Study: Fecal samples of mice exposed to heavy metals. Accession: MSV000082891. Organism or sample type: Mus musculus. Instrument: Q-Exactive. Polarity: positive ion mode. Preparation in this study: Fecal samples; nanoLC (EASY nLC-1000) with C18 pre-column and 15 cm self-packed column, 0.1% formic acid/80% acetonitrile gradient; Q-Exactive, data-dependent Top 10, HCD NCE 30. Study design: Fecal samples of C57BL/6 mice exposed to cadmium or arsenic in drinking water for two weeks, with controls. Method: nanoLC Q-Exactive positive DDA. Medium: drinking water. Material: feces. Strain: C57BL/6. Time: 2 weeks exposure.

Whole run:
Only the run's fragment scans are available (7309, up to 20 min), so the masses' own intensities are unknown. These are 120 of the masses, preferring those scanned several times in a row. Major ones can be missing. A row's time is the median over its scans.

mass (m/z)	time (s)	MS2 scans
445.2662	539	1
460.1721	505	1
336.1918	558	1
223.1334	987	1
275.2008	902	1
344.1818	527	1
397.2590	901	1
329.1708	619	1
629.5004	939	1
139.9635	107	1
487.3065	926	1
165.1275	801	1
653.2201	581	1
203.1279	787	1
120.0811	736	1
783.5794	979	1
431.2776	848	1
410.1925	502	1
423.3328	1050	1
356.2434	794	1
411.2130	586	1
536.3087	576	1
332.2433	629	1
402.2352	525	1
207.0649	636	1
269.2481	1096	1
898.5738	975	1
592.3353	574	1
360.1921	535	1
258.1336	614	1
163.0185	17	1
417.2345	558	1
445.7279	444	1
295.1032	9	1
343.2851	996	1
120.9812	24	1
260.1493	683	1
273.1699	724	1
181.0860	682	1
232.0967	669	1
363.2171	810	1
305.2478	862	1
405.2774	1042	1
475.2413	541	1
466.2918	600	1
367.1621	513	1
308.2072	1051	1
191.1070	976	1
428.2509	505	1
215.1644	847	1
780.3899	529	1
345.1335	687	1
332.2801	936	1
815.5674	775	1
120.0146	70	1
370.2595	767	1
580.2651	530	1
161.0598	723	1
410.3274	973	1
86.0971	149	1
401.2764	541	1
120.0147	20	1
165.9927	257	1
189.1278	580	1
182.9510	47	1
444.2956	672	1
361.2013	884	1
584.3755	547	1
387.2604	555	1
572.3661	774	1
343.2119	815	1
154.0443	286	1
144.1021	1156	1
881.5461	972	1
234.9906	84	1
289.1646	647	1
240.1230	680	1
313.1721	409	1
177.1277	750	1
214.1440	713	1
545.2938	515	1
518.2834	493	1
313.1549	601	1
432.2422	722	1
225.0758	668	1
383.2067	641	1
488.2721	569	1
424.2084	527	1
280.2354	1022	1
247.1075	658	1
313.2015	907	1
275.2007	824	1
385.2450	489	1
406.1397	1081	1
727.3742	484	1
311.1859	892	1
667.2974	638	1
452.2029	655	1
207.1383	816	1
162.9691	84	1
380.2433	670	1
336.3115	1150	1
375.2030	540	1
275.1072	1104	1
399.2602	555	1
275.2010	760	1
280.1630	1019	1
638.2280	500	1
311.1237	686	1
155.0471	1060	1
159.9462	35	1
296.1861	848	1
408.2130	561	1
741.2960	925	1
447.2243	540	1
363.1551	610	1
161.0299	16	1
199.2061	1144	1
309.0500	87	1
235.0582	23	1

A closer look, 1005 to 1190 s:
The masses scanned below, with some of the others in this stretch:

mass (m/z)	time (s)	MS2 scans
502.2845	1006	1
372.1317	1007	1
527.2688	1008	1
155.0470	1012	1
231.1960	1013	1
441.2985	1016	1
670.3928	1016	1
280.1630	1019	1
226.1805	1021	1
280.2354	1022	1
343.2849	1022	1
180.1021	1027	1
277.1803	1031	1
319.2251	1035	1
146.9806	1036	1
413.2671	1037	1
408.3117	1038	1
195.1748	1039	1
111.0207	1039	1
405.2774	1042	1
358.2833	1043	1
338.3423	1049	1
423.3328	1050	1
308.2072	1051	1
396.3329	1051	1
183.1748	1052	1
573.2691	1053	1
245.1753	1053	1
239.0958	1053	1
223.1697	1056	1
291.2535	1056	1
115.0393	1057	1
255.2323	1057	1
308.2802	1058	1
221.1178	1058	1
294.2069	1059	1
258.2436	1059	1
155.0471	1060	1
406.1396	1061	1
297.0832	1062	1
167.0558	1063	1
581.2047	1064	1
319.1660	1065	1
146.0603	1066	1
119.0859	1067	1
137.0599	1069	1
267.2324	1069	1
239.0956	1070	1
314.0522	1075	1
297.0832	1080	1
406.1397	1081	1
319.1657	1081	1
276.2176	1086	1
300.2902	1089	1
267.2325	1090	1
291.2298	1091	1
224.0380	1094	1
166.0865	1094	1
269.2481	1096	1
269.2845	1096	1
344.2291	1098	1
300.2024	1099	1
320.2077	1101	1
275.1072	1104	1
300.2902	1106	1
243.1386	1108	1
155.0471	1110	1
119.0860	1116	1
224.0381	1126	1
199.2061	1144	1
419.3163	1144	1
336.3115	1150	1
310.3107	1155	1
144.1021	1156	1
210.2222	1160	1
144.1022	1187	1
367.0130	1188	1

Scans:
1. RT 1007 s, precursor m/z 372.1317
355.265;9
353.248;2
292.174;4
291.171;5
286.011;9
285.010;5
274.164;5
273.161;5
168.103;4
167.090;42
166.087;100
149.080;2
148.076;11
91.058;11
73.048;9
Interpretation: Ranked ion formulas (unconfirmed): C17H26NO4S2+, score 0.08. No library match.

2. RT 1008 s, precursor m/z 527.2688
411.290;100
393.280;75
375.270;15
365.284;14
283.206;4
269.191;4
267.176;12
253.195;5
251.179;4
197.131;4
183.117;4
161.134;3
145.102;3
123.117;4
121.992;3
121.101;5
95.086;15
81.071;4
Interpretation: Best ion formula, uncertain: C27H43O8S+.

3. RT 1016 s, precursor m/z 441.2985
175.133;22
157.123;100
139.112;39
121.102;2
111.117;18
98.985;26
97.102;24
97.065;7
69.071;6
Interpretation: Best ion formula, uncertain: C26H42NaO4+. The call may need more than this one scan.
Fragment ions: 69.071 C5H9+; 97.065 C6H9O+; 97.102 C7H13+; 111.117 C8H15+; 139.112 C9H15O+; 157.123 C9H17O2+; 175.133 C9H19O3+
Structure candidates for C26H42O4 [M+Na]+, most likely first: 0.37 Diisononyl phthalate, CC(C)CCCCCCOC(=O)c1ccccc1C(=O)OCCCCCCC(C)C; 0.06 Dinonyl phthalate, CCCCCCCCCOC(=O)c1ccccc1C(=O)OCCCCCCCCC; 0.04 dinonyl benzene-1,4-dicarboxylate, CCCCCCCCCOC(=O)c1ccc(C(=O)OCCCCCCCCC)cc1; 0.53 none of these

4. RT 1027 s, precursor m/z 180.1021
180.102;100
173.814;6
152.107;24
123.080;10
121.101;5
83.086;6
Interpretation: [M+H]+ of C10H13NO2, probably fusaric acid, CCCCc1ccc(C(=O)O)nc1.
Fragment ions: 83.086 C6H11+ loss of C4H3NO2; 121.101 C9H13+ loss of CHNO2; 123.080 C8H11O+ loss of C2H3NO; 152.107 C9H14NO+ loss of CO; 180.102 C10H14NO2+ (precursor)
Structure candidates for C10H13NO2 [M+H]+, most likely first: 0.72 fusaric acid, CCCCc1ccc(C(=O)O)nc1; 0.05 [3-(dimethylamino)-2-methylphenyl] formate, Cc1c(OC=O)cccc1N(C)C; 0.23 none of these

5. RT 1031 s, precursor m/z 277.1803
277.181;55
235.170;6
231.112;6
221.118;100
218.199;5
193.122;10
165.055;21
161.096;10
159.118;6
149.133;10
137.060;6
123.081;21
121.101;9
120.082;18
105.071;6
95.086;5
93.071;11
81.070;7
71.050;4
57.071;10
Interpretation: Losses from the precursor: C4H8 to 221.118. Ranked ion formulas (unconfirmed): C17H25O3+, score 0.76. Assuming C17H25O3+: peaks explained: 235.170 C15H23O2+, 221.118 C13H17O3+, 165.055 C9H9O3+, 161.096 C11H13O+, 159.118 C12H15+, 149.133 C11H17+, 137.060 C8H9O2+, 123.081 C8H11O+, 121.101 C9H13+, 105.071 C8H9+, 95.086 C7H11+, 93.071 C7H9+, 81.070 C6H9+, 71.050 C4H7O+, 57.071 C4H9+. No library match.

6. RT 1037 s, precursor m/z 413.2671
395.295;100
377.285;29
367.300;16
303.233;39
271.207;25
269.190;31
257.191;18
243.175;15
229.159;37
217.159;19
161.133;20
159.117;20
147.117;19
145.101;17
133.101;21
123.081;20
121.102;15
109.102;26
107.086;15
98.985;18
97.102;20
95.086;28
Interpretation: Best ion formula, uncertain: C24H38NaO4+.
Fragment ions: 95.086 C7H11+; 97.102 C7H13+; 107.086 C8H11+; 109.102 C8H13+; 121.102 C9H13+; 123.081 C8H11O+; 133.101 C10H13+; 145.101 C11H13+; 147.117 C11H15+; 159.117 C12H15+; 161.133 C12H17+; 217.159 C15H21O+ loss of C9H17NaO3; 229.159 C16H21O+ loss of C8H17NaO3; 243.175 C17H23O+ loss of C7H15NaO3; 257.191 C18H25O+ loss of C6H13NaO3; 269.190 C17H26NaO+ loss of C7H12O3; 271.207 C19H27O+ loss of C5H11NaO3; 303.233 C20H31O2+ loss of C4H7NaO2

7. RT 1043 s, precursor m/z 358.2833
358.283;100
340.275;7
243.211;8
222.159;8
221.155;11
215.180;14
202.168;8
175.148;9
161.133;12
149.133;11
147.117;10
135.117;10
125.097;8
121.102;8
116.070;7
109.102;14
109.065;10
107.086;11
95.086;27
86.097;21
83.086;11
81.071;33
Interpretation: Losses from the precursor: H2O to 340.275. Small ions: 161.133 C12H17+, 149.133 C11H17+, 147.117 C11H15+, 125.097 C8H13O+, 121.102 C9H13+, 109.102 C8H13+, 109.065 C7H9O+, 107.086 C8H11+, 95.086 C7H11+, 86.097 C5H12N+, 83.086 C6H11+, 81.071 C6H9+. Formula: undetermined. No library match.

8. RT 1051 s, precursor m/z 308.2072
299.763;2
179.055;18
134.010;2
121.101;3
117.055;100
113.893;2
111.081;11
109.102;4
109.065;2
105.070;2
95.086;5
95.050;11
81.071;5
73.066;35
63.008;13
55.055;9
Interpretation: C14H30NO6+; most likely C14H26O6 as [M+NH4]+. No structure assigned.
Fragment ions: 55.055 C4H7+; 63.008 CH3O3+; 73.066 C4H9O+; 81.071 C6H9+; 95.050 C6H7O+; 95.086 C7H11+; 111.081 C7H11O+; 117.055 C5H9O3+ loss of C9H21NO3; 179.055 C6H11O6+ loss of C8H19N
Structure candidates for C14H26O6 [M+NH4]+, most likely first: 0.11 CC(OC(=O)OC(C)(C)C)C(C)OC(=O)OC(C)(C)C; 0.08 CC(C)(C)OC(=O)OCCCCOC(=O)OC(C)(C)C (in silico); 0.04 butan-2-yl 3-butan-2-yloxycarbonyloxybutan-2-yl carbonate, CCC(C)OC(=O)OC(C)C(C)OC(=O)OC(C)CC; 0.77 none of these

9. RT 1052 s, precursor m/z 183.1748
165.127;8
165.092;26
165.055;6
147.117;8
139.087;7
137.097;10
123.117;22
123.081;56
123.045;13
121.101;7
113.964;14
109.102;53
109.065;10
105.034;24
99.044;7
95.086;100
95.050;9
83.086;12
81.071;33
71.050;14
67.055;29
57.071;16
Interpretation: C12H23O+; most likely C12H22O as [M+H]+. No structure assigned.
Fragment ions: 57.071 C4H9+ loss of C8H14O; 67.055 C5H7+ loss of C7H16O; 71.050 C4H7O+ loss of C8H16; 81.071 C6H9+ loss of C6H14O; 83.086 C6H11+ loss of C6H12O; 95.086 C7H11+ loss of C5H12O; 109.102 C8H13+ loss of C4H10O; 121.101 C9H13+; 123.117 C9H15+ loss of C3H8O

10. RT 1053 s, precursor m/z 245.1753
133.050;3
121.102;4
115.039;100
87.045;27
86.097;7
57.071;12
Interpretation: C13H25O4+; most likely C13H24O4 as [M+H]+. No structure assigned.
Fragment ions: 57.071 C4H9+ loss of C9H16O4; 87.045 C4H7O2+ loss of C9H18O2; 115.039 C5H7O3+ loss of C8H18O

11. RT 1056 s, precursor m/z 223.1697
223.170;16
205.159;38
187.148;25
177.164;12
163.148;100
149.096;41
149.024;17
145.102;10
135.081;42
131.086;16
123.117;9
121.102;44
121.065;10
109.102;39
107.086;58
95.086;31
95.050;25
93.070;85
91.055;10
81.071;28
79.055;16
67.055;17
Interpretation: Ion formula C14H23O2+; adduct and structure open.
Fragment ions: 67.055 C5H7+ loss of C9H16O2; 79.055 C6H7+ loss of C8H16O2; 81.071 C6H9+ loss of C8H14O2; 91.055 C7H7+ loss of C7H16O2; 93.070 C7H9+ loss of C7H14O2; 95.050 C6H7O+ loss of C8H16O; 95.086 C7H11+ loss of C7H12O2; 107.086 C8H11+ loss of C6H12O2; 109.102 C8H13+ loss of C6H10O2; 121.065 C8H9O+ loss of C6H14O; 121.102 C9H13+ loss of C5H10O2; 123.117 C9H15+ loss of C5H8O2; 135.081 C9H11O+ loss of C5H12O; 145.102 C11H13+; 149.096 C10H13O+ loss of C4H10O; 163.148 C12H19+ loss of C2H4O2; 177.164 C13H21+ loss of CH2O2; 187.148 C14H19+ loss of 2 H2O; 205.159 C14H21O+ loss of H2O; 223.170 C14H23O2+ (precursor)

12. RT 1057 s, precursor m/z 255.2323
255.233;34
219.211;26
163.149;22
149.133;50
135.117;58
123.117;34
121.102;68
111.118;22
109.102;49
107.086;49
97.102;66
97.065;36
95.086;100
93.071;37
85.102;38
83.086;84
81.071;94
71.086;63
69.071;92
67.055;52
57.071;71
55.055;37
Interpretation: Ion formula C16H31O2+; adduct and structure open.
Fragment ions: 55.055 C4H7+; 57.071 C4H9+ loss of C12H22O2; 67.055 C5H7+ loss of C11H24O2; 69.071 C5H9+ loss of C11H22O2; 71.086 C5H11+ loss of C11H20O2; 81.071 C6H9+ loss of C10H22O2; 83.086 C6H11+ loss of C10H20O2; 85.102 C6H13+ loss of C10H18O2; 93.071 C7H9+; 95.086 C7H11+ loss of C9H20O2; 97.065 C6H9O+ loss of C10H22O; 97.102 C7H13+ loss of C9H18O2; 107.086 C8H11+; 109.102 C8H13+ loss of C8H18O2; 111.118 C8H15+ loss of C8H16O2; 121.102 C9H13+; 123.117 C9H15+ loss of C7H16O2; 135.117 C10H15+; 219.211 C16H27+ loss of 2 H2O; 255.233 C16H31O2+ (precursor)

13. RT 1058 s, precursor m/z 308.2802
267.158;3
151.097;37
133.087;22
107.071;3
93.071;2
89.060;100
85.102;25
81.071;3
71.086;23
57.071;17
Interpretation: C16H38NO4+; most likely C16H34O4 as [M+NH4]+. No structure assigned.
Fragment ions: 57.071 C4H9+; 71.086 C5H11+; 85.102 C6H13+; 151.097 C6H15O4+ loss of C10H23N
Structure candidates for C16H34O4 [M+NH4]+, most likely first: 0.49 2-[2-(2-decoxyethoxy)ethoxy]ethanol, CCCCCCCCCCOCCOCCOCCO; 0.14 2-[2-[2-(8-methylnonoxy)ethoxy]ethoxy]ethanol, CC(C)CCCCCCCOCCOCCOCCO; 0.06 2-[2-[2-(3-methylnonoxy)ethoxy]ethoxy]ethanol, CCCCCCC(C)CCOCCOCCOCCO; 0.04 2-[2-[2-(7-methylnonoxy)ethoxy]ethoxy]ethanol, CCC(C)CCCCCCOCCOCCOCCO; 0.27 none of these

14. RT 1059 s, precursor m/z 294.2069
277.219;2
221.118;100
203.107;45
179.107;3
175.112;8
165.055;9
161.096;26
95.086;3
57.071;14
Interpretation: Ion formula C17H28NO3+; adduct and structure open.
Fragment ions: 57.071 C4H9+; 161.096 C11H13O+ loss of C6H15NO2; 165.055 C9H9O3+ loss of C8H19N; 175.112 C12H15O+ loss of C5H13NO2; 221.118 C13H17O3+ loss of C4H11N

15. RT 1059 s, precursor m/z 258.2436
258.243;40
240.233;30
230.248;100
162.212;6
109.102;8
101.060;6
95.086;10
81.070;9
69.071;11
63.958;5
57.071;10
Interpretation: Ion formula C15H32NO2+; adduct and structure open.
Fragment ions: 57.071 C4H9+; 69.071 C5H9+ loss of C10H23NO2; 81.070 C6H9+; 95.086 C7H11+; 101.060 C5H9O2+ loss of C10H23N; 109.102 C8H13+; 230.248 C14H32NO+ loss of CO; 240.233 C15H30NO+ loss of H2O; 258.243 C15H32NO2+ (precursor)

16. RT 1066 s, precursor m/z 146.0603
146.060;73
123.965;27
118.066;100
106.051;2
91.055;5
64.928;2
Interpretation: Ion formula C9H8NO+; adduct and structure open.
Fragment ions: 91.055 C7H7+ loss of C2HNO; 118.066 C8H8N+ loss of CO; 146.060 C9H8NO+ (precursor)

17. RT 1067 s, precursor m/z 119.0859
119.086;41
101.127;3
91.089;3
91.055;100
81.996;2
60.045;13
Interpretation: Ion formula C9H11+; adduct and structure open.
Fragment ions: 91.055 C7H7+ loss of C2H4; 119.086 C9H11+ (precursor)

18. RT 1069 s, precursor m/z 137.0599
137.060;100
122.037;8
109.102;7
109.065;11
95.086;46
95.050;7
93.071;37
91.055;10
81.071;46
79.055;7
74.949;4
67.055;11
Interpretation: C8H9O2+; most likely C8H8O2 as [M+H]+. No structure assigned.
Fragment ions: 67.055 C5H7+ loss of C3H2O2; 79.055 C6H7+ loss of C2H2O2; 81.071 C6H9+ loss of C2O2; 91.055 C7H7+ loss of CH2O2; 93.071 C7H9+ loss of CO2; 95.050 C6H7O+ loss of C2H2O; 109.065 C7H9O+ loss of CO; 122.037 C7H6O2+•; 137.060 C8H9O2+ (precursor)

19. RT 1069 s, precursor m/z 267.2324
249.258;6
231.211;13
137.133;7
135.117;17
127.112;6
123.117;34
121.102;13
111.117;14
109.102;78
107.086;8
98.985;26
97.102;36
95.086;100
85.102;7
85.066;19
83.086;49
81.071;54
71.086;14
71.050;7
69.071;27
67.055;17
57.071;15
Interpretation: Ion formula C17H31O2+; adduct and structure open.
Fragment ions: 57.071 C4H9+; 67.055 C5H7+; 69.071 C5H9+ loss of C12H22O2; 71.050 C4H7O+ loss of C13H24O; 71.086 C5H11+ loss of C12H20O2; 81.071 C6H9+ loss of C11H22O2; 83.086 C6H11+ loss of C11H20O2; 85.066 C5H9O+ loss of C12H22O; 85.102 C6H13+ loss of C11H18O2; 95.086 C7H11+ loss of C10H20O2; 97.102 C7H13+ loss of C10H18O2; 107.086 C8H11+ loss of C9H20O2; 109.102 C8H13+ loss of C9H18O2; 111.117 C8H15+ loss of C9H16O2; 121.102 C9H13+ loss of C8H18O2; 123.117 C9H15+ loss of C8H16O2; 127.112 C8H15O+ loss of C9H16O; 135.117 C10H15+ loss of C7H16O2; 137.133 C10H17+ loss of C7H14O2; 231.211 C17H27+ loss of 2 H2O

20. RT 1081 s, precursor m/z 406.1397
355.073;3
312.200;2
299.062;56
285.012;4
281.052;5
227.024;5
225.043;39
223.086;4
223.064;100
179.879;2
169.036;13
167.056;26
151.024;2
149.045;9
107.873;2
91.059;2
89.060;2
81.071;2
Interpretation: Likely siloxane background ion.

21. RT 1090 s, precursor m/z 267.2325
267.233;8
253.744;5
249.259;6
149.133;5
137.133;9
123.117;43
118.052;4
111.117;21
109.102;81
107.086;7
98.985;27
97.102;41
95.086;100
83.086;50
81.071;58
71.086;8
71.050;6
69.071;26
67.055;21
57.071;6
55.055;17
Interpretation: Ion formula C17H31O2+; adduct and structure open.
Fragment ions: 55.055 C4H7+; 57.071 C4H9+; 67.055 C5H7+; 69.071 C5H9+ loss of C12H22O2; 71.050 C4H7O+ loss of C13H24O; 71.086 C5H11+ loss of C12H20O2; 81.071 C6H9+ loss of C11H22O2; 83.086 C6H11+ loss of C11H20O2; 95.086 C7H11+ loss of C10H20O2; 97.102 C7H13+ loss of C10H18O2; 107.086 C8H11+ loss of C9H20O2; 109.102 C8H13+ loss of C9H18O2; 111.117 C8H15+ loss of C9H16O2; 123.117 C9H15+ loss of C8H16O2; 137.133 C10H17+ loss of C7H14O2; 149.133 C11H17+ loss of C6H14O2; 267.233 C17H31O2+ (precursor)

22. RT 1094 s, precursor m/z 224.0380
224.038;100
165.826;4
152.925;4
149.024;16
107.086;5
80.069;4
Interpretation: Best ion formula, uncertain: C10H10NO3S+.
Fragment ions: 149.024 C8H5O3+ loss of C2H5NS; 224.038 C10H10NO3S+ (precursor)

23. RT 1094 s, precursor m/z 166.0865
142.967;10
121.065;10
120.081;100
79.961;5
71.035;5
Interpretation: C9H12NO2+; most likely C9H11NO2 as [M+H]+. No structure assigned.
Fragment ions: 120.081 C8H10N+ loss of CH2O2; 121.065 C8H9O+ loss of CH3NO
Structure candidates for C9H11NO2 [M+H]+, most likely first: 0.30 Phenylalanine, NC(Cc1ccccc1)C(=O)O; 0.70 none of these

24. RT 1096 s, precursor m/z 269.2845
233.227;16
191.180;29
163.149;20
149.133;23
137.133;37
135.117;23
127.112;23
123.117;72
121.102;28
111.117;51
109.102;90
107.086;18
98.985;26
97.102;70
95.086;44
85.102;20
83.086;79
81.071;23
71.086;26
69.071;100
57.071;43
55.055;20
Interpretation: C18H37O+; most likely C18H36O as [M+H]+. No structure assigned.
Fragment ions: 55.055 C4H7+; 57.071 C4H9+; 69.071 C5H9+; 71.086 C5H11+ loss of C13H26O; 81.071 C6H9+; 83.086 C6H11+ loss of C12H26O; 85.102 C6H13+ loss of C12H24O; 95.086 C7H11+; 97.102 C7H13+ loss of C11H24O; 109.102 C8H13+; 111.117 C8H15+ loss of C10H22O; 123.117 C9H15+; 127.112 C8H15O+ loss of C10H22; 137.133 C10H17+

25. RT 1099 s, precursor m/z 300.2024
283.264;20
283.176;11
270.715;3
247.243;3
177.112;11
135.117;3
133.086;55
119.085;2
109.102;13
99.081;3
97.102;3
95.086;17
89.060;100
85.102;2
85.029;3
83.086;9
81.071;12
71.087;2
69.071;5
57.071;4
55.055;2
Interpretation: Hexaethylene glycol, OCCOCCOCCOCCOCCOCCO; C12H26O7, [M+NH4]+. No standard was run.
Fragment ions: 57.071 C4H9+; 69.071 C5H9+; 81.071 C6H9+; 83.086 C6H11+; 89.060 C4H9O2+ (piece *CCOCCO); 95.086 C7H11+; 109.102 C8H13+; 133.086 C6H13O3+ (piece *CCOCCOCCO); 283.176 C12H27O7+ loss of NH3
Structure candidates for C12H26O7 [M+NH4]+, most likely first: 0.90 Hexaethylene glycol, OCCOCCOCCOCCOCCOCCO; 0.10 none of these

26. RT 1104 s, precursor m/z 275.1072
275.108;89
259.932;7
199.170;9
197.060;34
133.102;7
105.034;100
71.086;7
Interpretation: C19H15O2+; most likely C19H14O2 as [M+H]+. No structure assigned.
Fragment ions: 105.034 C7H5O+ loss of C12H10O; 197.060 C13H9O2+ loss of C6H6; 275.108 C19H15O2+ (precursor)
Structure candidates for C19H14O2 [M+H]+, most likely first: 0.16 [4-(4-hydroxyphenyl)phenyl]-phenylmethanone, O=C(c1ccccc1)c1ccc(-c2ccc(O)cc2)cc1; 0.84 none of these

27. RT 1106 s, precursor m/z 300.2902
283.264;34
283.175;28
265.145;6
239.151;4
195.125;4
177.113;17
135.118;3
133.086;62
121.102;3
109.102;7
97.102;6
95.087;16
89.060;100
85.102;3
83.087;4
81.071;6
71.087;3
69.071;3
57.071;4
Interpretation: Ion formula C18H38NO2+; adduct and structure open.
Fragment ions: 57.071 C4H9+; 81.071 C6H9+; 83.087 C6H11+; 95.087 C7H11+; 97.102 C7H13+; 109.102 C8H13+; 283.264 C18H35O2+ loss of NH3

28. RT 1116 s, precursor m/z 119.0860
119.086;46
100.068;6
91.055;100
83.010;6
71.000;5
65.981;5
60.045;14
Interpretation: Ion formula C9H11+; adduct and structure open.
Fragment ions: 91.055 C7H7+ loss of C2H4; 119.086 C9H11+ (precursor)

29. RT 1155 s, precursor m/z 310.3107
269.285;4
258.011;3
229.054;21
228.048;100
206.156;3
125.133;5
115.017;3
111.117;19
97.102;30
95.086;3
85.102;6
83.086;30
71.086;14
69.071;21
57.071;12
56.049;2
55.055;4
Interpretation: Ion formula C20H40NO+; adduct and structure open.
Fragment ions: 57.071 C4H9+; 69.071 C5H9+; 71.086 C5H11+; 83.086 C6H11+; 85.102 C6H13+; 97.102 C7H13+; 111.117 C8H15+ loss of C12H25NO; 125.133 C9H17+ loss of C11H23NO

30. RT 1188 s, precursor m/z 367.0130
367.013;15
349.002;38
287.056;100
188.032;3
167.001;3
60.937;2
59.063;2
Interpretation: Best ion formula, uncertain: C15H11O9S+.
Fragment ions: 287.056 C15H11O6+ loss of SO3; 349.002 C15H9O8S+ loss of H2O; 367.013 C15H11O9S+ (precursor)
Structure candidates for C15H10O9S [M+H]+, most likely first: 0.12 Luteolin 7-sulfate, O=c1cc(-c2ccc(O)c(O)c2)oc2cc(OS(=O)(=O)O)cc(O)c12; 0.05 O=c1c(O)c(-c2ccc(OS(=O)(=O)O)cc2)oc2cc(O)cc(O)c12; 0.04 Luteolin 4'-sulfate, O=c1cc(-c2ccc(OS(=O)(=O)O)c(O)c2)oc2cc(O)cc(O)c12; 0.79 none of these

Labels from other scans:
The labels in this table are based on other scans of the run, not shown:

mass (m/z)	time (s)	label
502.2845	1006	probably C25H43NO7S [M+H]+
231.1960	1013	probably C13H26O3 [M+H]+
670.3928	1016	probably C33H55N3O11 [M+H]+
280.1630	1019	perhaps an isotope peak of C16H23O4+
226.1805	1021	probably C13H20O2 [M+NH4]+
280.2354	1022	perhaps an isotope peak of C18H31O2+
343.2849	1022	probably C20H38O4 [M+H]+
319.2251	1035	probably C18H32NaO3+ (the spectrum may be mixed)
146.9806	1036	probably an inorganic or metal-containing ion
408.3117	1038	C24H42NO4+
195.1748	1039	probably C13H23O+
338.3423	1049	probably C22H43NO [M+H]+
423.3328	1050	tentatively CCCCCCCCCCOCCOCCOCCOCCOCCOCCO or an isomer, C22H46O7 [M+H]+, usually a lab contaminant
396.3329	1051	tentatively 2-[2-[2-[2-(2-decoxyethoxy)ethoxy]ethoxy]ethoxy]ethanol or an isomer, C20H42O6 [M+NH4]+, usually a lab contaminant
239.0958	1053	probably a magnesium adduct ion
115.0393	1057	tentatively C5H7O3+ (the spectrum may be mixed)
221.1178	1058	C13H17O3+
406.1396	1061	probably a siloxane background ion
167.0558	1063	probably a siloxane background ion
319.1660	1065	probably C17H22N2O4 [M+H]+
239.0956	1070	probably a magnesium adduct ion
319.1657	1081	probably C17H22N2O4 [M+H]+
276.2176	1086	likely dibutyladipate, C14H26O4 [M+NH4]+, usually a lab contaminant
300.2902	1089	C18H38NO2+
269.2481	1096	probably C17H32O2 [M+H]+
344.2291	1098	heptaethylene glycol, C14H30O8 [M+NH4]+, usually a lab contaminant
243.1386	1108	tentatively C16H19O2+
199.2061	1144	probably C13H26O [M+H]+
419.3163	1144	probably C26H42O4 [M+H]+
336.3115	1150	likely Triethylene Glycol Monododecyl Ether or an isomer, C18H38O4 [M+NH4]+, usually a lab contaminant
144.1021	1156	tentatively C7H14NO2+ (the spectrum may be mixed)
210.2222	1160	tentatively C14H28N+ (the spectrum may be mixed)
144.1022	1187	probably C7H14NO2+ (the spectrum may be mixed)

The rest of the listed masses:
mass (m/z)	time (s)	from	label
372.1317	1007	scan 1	unknown
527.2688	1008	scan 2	tentatively C27H43O8S+
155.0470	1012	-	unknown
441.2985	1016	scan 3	tentatively C26H42NaO4+
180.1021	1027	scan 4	likely fusaric acid, C10H13NO2 [M+H]+
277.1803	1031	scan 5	unknown
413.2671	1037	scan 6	tentatively C24H38NaO4+
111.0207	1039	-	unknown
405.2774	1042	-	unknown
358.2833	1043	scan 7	unknown
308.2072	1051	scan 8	probably C14H26O6 [M+NH4]+
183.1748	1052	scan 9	probably C12H22O [M+H]+
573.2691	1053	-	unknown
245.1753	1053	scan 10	probably C13H24O4 [M+H]+
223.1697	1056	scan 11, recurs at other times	C14H23O2+ (perhaps background, or a peak's tail)
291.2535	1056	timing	probably [M+H]+ of the molecule that gives 308.2802 (C16H34O4)
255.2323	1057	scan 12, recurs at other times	C16H31O2+ (perhaps background, or a peak's tail)
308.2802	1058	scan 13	probably C16H34O4 [M+NH4]+
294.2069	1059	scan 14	C17H28NO3+
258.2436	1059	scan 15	C15H32NO2+
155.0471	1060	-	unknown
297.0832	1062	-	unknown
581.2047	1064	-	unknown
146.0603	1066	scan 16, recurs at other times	C9H8NO+ (perhaps background, or a peak's tail)
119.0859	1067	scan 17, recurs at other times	C9H11+ (perhaps background, or a peak's tail)
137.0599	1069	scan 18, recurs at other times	probably C8H8O2 [M+H]+ (perhaps background, or a peak's tail)
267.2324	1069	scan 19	C17H31O2+
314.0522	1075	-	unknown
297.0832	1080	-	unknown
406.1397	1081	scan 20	probably a siloxane background ion
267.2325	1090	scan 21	C17H31O2+
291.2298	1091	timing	probably [M+Na]+ of the molecule that gives 269.2481 (C17H32O2)
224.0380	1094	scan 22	tentatively C10H10NO3S+
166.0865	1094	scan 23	probably C9H11NO2 [M+H]+
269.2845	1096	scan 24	probably C18H36O [M+H]+
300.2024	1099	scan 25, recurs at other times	Hexaethylene glycol, C12H26O7 [M+NH4]+, usually a lab contaminant (perhaps background, or a peak's tail)
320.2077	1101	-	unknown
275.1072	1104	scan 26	probably C19H14O2 [M+H]+
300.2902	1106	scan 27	C18H38NO2+
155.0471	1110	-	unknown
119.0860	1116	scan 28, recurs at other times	C9H11+ (perhaps background, or a peak's tail)
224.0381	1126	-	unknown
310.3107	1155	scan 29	C20H40NO+
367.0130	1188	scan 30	tentatively C15H11O9S+

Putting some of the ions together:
- At 1058 s, 2 masses probably come from one molecule, C16H34O4: 308.2802 [M+NH4]+ and 291.2535 [M+H]+.
- At 1096 s, 2 masses probably come from one molecule, C17H32O2: 269.2481 [M+H]+ and 291.2298 [M+Na]+.